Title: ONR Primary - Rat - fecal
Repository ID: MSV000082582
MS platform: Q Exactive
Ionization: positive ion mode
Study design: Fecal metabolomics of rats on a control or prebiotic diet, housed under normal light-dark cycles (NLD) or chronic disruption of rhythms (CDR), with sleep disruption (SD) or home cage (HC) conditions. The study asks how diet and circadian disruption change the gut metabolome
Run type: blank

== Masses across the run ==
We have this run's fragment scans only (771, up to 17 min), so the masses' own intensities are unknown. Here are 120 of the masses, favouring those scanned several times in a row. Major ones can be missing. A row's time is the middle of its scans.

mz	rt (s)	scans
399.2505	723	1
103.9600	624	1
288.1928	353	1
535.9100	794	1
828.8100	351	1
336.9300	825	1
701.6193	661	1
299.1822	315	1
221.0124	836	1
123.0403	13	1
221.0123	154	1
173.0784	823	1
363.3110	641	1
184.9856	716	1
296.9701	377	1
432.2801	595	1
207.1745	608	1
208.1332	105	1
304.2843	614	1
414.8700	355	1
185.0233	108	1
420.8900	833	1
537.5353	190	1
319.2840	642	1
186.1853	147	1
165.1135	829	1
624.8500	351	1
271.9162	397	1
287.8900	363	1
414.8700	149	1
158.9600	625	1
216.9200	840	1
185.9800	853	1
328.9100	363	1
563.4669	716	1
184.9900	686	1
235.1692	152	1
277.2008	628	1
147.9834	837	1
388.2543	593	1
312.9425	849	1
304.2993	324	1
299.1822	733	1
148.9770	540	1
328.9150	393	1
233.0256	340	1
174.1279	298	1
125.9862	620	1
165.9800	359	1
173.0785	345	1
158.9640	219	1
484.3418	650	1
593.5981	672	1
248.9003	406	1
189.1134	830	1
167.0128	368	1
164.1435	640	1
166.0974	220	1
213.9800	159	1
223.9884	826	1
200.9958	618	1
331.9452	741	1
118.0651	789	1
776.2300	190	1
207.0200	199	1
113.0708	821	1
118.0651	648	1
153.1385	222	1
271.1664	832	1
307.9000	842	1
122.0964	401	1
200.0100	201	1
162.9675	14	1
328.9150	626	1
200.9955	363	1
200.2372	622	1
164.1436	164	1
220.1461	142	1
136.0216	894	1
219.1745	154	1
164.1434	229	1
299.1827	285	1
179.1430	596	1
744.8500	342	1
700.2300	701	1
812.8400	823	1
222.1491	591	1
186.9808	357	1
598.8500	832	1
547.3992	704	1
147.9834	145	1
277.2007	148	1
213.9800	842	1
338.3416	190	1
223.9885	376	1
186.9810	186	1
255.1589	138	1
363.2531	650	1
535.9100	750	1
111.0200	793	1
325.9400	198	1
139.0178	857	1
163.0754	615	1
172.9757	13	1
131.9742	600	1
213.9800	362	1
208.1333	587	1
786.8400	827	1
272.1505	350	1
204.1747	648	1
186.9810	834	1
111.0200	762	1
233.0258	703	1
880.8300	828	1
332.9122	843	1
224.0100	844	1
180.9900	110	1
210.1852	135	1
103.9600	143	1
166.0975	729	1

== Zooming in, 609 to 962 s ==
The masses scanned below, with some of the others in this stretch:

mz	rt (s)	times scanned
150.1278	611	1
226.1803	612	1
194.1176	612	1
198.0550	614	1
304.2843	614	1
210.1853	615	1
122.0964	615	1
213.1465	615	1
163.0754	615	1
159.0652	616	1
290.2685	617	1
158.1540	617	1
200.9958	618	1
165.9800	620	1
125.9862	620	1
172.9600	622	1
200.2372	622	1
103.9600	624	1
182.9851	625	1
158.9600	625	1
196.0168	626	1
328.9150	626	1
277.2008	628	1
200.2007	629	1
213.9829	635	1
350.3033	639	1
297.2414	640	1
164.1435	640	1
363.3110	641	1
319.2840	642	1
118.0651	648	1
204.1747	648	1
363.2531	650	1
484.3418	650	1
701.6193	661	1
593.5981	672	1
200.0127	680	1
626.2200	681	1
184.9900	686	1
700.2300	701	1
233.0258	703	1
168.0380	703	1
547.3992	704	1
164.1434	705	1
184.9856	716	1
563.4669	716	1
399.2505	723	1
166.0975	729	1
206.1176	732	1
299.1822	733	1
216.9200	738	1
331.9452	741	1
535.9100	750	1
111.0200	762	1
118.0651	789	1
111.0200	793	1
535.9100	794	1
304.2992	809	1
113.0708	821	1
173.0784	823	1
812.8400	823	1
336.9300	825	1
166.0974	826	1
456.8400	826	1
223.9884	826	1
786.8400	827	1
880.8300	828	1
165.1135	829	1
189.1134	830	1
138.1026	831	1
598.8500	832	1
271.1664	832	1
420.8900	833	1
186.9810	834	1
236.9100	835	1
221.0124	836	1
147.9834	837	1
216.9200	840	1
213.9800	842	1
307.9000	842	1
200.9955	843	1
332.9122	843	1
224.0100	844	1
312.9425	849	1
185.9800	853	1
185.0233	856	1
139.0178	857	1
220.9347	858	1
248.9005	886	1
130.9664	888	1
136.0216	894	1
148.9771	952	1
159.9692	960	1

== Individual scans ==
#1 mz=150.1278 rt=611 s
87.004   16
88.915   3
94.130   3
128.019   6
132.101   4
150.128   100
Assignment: Ion formula probably C10H16N+.

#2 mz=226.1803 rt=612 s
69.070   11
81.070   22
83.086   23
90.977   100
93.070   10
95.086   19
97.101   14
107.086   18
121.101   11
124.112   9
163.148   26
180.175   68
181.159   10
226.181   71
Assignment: Ion formula probably C13H24NO2+.
Fragment ions:
- 69.070 C5H9+ (C8H15NO2 lost)
- 81.070 C6H9+ (C7H15NO2 lost)
- 83.086 C6H11+ (C7H13NO2 lost)
- 93.070 C7H9+ (C6H15NO2 lost)
- 95.086 C7H11+ (C6H13NO2 lost)
- 97.101 C7H13+ (C6H11NO2 lost)
- 107.086 C8H11+ (C5H13NO2 lost)
- 121.101 C9H13+ (C4H11NO2 lost)
- 124.112 C8H14N+ (C5H10O2 lost)
- 163.148 C12H19+ (CH5NO2 lost)
- 180.175 C12H22N+ (CH2O2 lost)
- 181.159 C12H21O+ (CH3NO lost)
- 226.181 C13H24NO2+ (precursor)

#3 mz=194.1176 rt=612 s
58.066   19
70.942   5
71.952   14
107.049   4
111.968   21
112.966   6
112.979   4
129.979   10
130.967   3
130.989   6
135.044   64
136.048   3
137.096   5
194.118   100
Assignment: C11H16NO2+; most likely C11H16NO2 as [M]+. No structure assigned.
Fragment ions:
- 58.066 C3H8N+ (C8H8O2 lost)
- 107.049 C7H7O+ (C4H9NO lost)
- 135.044 C8H7O2+ (C3H9N lost)
- 137.096 C9H13O+ (C2H3NO lost)
- 194.118 C11H16NO2+ (precursor)
Candidates for C11H16NO2 [M]+, with the chance of each:
- (4-carboxyphenyl)methyl-trimethylazanium, C[N+](C)(C)Cc1ccc(C(=O)O)cc1 32%
- none of these 68%

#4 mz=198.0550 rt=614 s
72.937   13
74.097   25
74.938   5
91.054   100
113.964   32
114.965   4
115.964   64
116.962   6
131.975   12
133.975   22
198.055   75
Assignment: Unassigned.

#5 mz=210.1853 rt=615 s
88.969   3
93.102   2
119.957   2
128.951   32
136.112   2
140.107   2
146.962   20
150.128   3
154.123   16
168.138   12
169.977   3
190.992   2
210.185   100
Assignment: Ion formula probably C13H24NO+. This scan alone may not settle the call.

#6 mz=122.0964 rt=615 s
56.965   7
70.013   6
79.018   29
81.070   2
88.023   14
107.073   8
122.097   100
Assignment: Ion formula probably C8H12N+. The call may need more than this one scan.

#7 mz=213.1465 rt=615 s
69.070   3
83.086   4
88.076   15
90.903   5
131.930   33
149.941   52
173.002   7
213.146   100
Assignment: Likely inorganic or metal-containing ion.

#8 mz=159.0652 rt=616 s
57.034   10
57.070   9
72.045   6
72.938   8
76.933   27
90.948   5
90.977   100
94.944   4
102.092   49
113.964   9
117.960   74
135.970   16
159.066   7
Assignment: Ion formula probably C7H11O4+. Some main peaks are unassigned, so the spectrum may be mixed.

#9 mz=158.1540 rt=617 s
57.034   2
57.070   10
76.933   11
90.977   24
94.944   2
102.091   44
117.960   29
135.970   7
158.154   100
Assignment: C9H20NO+; most likely C9H19NO as [M+H]+. No structure assigned.

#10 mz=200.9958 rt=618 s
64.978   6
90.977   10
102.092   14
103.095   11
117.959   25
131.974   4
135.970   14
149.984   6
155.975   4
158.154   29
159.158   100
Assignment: Likely inorganic or metal-containing ion. This scan alone may not settle the call.

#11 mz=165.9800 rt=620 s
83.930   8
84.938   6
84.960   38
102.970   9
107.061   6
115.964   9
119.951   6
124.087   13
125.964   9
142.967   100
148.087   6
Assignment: Likely inorganic or metal-containing ion. This scan alone may not settle the call.

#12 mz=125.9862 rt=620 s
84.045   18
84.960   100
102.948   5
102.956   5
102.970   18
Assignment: Likely calcium adduct ion: CaC3H4NO2+.

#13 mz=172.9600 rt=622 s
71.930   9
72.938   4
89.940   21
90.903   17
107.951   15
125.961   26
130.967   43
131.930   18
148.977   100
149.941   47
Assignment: Likely inorganic or metal-containing ion.

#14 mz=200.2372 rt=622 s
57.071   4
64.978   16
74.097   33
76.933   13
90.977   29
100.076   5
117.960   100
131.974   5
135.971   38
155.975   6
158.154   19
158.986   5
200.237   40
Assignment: Composition C13H30N+; not identified further. Some main peaks are unassigned, so the spectrum may be mixed.

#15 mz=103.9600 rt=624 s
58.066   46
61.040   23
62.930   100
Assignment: Likely inorganic or metal-containing ion. This scan alone may not settle the call.

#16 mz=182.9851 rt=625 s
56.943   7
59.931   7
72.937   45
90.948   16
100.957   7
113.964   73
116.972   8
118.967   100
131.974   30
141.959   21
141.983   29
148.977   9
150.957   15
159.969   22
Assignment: Likely inorganic or metal-containing ion.

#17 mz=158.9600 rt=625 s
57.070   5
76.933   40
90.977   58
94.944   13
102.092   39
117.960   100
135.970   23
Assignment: Likely inorganic or metal-containing ion.

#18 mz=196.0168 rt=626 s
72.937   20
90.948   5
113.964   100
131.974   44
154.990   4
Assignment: Likely inorganic or metal-containing ion.

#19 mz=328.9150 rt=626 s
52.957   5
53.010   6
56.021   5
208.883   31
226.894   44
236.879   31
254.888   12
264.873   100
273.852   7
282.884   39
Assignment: Likely inorganic or metal-containing ion.

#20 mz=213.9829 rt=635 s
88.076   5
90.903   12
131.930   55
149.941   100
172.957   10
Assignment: Likely inorganic or metal-containing ion.

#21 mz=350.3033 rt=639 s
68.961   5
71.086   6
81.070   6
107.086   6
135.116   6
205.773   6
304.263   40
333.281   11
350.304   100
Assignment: Ion formula probably C20H41NNaO2+. This scan alone may not settle the call.
Fragment ions:
- 71.086 C5H11+
- 81.070 C6H9+
- 107.086 C8H11+
- 135.116 C10H15+
- 304.263 C18H35NNaO+ (C2H6O lost)
- 350.304 C20H41NNaO2+ (precursor)

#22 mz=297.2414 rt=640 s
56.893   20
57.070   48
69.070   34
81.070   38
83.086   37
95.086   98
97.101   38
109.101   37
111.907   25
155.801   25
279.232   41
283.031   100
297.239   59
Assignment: Precursor loses H2O to 279.232.

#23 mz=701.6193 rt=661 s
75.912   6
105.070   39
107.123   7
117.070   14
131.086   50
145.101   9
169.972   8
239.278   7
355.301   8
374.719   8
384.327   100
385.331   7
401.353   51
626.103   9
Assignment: Ion formula probably C44H81N2O4+.
Fragment ions:
- 105.070 C8H9+
- 117.070 C9H9+
- 131.086 C10H11+
- 145.101 C11H13+
- 355.301 C25H39O+
- 384.327 C26H42NO+
- 401.353 C26H45N2O+
Candidates for C44H80N2O4 [M+H]+, with the chance of each:
- CCCCCCC(O)CCCCCCCCCCC(=O)NCc1cccc(CNC(=O)CCCCCCCCCCC(O)CCCCCC)c1 32%
- none of these 68%

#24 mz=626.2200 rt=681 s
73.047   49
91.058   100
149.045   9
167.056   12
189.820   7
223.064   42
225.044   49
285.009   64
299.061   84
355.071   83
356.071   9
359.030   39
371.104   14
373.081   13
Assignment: Likely siloxane background ion.

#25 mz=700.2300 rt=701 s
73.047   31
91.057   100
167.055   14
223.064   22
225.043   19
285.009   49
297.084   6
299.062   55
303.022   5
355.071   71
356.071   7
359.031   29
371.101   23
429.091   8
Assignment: Likely siloxane background ion.

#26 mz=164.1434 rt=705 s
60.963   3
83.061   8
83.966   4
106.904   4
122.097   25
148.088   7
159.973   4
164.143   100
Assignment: C11H18N+; most likely C11H17N as [M+H]+. No structure assigned.

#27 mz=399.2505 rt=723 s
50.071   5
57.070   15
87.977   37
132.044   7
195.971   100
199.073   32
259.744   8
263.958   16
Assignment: Composition C18H40O7P+; not identified further. Some main peaks are unassigned, so the spectrum may be mixed.

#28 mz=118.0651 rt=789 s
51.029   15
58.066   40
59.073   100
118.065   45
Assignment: Ion formula probably C8H8N+.

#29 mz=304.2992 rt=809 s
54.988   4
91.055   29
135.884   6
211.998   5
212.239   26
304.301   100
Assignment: Composition C21H38N+; not identified further. This scan alone may not settle the call.

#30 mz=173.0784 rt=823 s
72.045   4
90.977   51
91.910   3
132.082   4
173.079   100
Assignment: Ion formula probably C6H14NaO4+. The call may need more than this one scan.

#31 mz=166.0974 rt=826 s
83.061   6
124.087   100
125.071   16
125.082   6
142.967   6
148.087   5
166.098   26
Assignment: C8H12N3O+; most likely C8H11N3O as [M+H]+. No structure assigned.
Fragment ions:
- 83.061 C4H7N2+ (C4H5NO lost)
- 124.087 C6H10N3+ (C2H2O lost)
- 125.071 C6H9N2O+ (C2H3N lost)
- 148.087 C8H10N3+ (H2O lost)
- 166.098 C8H12N3O+ (precursor)
Candidates for C8H11N3O [M+H]+, with the chance of each:
- N-(2,5-dimethylpyrimidin-4-yl)acetamide, CC(=O)Nc1nc(C)ncc1C (in silico) 9%
- CC(=O)Nc1cnc(C)nc1C (in silico) 4%
- CC(=O)Nc1nc(C)cnc1C (in silico) 4%
- none of these 83%

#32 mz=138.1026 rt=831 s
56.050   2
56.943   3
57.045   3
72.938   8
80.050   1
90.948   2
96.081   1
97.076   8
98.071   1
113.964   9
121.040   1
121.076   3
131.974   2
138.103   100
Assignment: Composition C7H12N3+; not identified further.

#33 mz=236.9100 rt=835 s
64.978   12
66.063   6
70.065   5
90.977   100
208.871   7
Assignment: Likely inorganic or metal-containing ion.

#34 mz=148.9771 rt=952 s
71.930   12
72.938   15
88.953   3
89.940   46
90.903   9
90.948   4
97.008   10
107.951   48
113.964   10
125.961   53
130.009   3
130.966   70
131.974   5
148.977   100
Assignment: Likely inorganic or metal-containing ion.

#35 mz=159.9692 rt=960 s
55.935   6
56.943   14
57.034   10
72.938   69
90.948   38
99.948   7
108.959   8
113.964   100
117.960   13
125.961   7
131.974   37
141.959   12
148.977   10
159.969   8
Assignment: Likely inorganic or metal-containing ion.

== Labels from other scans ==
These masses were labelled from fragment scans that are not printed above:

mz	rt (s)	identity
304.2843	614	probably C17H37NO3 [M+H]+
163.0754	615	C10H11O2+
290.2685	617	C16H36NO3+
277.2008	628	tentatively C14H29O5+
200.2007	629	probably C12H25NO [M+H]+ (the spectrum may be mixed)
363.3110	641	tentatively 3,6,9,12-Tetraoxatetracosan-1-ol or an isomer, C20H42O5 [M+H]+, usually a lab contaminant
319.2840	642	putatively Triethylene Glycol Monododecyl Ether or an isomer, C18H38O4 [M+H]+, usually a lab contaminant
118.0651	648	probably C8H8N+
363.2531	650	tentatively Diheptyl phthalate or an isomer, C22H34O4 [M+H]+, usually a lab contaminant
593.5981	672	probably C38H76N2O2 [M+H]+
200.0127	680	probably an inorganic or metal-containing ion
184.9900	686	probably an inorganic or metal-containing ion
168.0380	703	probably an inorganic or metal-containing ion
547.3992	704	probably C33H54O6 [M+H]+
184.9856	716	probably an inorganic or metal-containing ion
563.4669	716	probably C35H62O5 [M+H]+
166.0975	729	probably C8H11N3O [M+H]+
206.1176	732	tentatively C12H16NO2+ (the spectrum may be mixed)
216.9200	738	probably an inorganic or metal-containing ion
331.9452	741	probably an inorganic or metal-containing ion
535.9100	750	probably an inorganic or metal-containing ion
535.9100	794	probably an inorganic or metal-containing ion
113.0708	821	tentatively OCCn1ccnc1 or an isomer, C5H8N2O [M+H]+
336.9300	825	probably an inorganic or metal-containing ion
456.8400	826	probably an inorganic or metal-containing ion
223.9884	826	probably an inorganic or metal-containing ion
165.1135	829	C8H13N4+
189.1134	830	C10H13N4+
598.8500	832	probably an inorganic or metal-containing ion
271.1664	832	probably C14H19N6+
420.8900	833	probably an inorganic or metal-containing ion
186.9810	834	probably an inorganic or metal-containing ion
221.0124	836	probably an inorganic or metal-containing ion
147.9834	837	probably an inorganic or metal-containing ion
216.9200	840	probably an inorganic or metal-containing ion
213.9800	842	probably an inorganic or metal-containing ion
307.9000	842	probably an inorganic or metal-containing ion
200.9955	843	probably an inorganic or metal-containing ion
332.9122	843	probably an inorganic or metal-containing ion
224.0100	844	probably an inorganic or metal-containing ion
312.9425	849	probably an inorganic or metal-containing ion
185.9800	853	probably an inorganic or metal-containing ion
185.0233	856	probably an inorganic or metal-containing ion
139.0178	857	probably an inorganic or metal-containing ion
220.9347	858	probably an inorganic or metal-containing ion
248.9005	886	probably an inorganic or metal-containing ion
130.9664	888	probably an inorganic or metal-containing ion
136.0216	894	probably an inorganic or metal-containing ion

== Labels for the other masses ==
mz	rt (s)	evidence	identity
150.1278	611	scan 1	tentatively C10H16N+
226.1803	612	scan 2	tentatively C13H24NO2+
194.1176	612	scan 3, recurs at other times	probably C11H16NO2 [M]+ (perhaps background, or a peak's tail)
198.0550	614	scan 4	not assigned
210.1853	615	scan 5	tentatively C13H24NO+
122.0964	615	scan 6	tentatively C8H12N+
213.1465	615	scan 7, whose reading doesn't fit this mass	not assigned
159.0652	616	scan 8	tentatively C7H11O4+ (the spectrum may be mixed)
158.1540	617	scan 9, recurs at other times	probably C9H19NO [M+H]+ (perhaps background, or a peak's tail)
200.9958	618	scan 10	probably an inorganic or metal-containing ion
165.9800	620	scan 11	probably an inorganic or metal-containing ion
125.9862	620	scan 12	probably a calcium adduct ion
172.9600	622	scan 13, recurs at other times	probably an inorganic or metal-containing ion (perhaps background, or a peak's tail)
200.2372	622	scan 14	probably C13H30N+ (the spectrum may be mixed)
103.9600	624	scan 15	probably an inorganic or metal-containing ion
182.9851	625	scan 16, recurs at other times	probably an inorganic or metal-containing ion (perhaps background, or a peak's tail)
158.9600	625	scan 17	probably an inorganic or metal-containing ion
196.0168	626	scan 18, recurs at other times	probably an inorganic or metal-containing ion (perhaps background, or a peak's tail)
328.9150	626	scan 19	probably an inorganic or metal-containing ion
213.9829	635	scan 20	probably an inorganic or metal-containing ion
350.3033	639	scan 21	tentatively C20H41NNaO2+
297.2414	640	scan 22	not assigned
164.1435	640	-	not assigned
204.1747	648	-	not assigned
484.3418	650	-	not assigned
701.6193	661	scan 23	tentatively C44H81N2O4+
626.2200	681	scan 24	probably a siloxane background ion
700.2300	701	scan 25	probably a siloxane background ion
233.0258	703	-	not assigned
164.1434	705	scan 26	probably C11H17N [M+H]+
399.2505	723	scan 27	probably C18H40O7P+ (the spectrum may be mixed)
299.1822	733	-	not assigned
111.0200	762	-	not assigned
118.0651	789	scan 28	tentatively C8H8N+
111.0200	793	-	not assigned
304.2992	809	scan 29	probably C21H38N+
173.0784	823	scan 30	tentatively C6H14NaO4+
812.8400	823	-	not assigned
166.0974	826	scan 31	probably C8H11N3O [M+H]+
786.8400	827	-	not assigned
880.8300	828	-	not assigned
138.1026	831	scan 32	probably C7H12N3+
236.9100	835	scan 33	probably an inorganic or metal-containing ion
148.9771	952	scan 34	probably an inorganic or metal-containing ion
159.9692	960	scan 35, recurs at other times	probably an inorganic or metal-containing ion (perhaps background, or a peak's tail)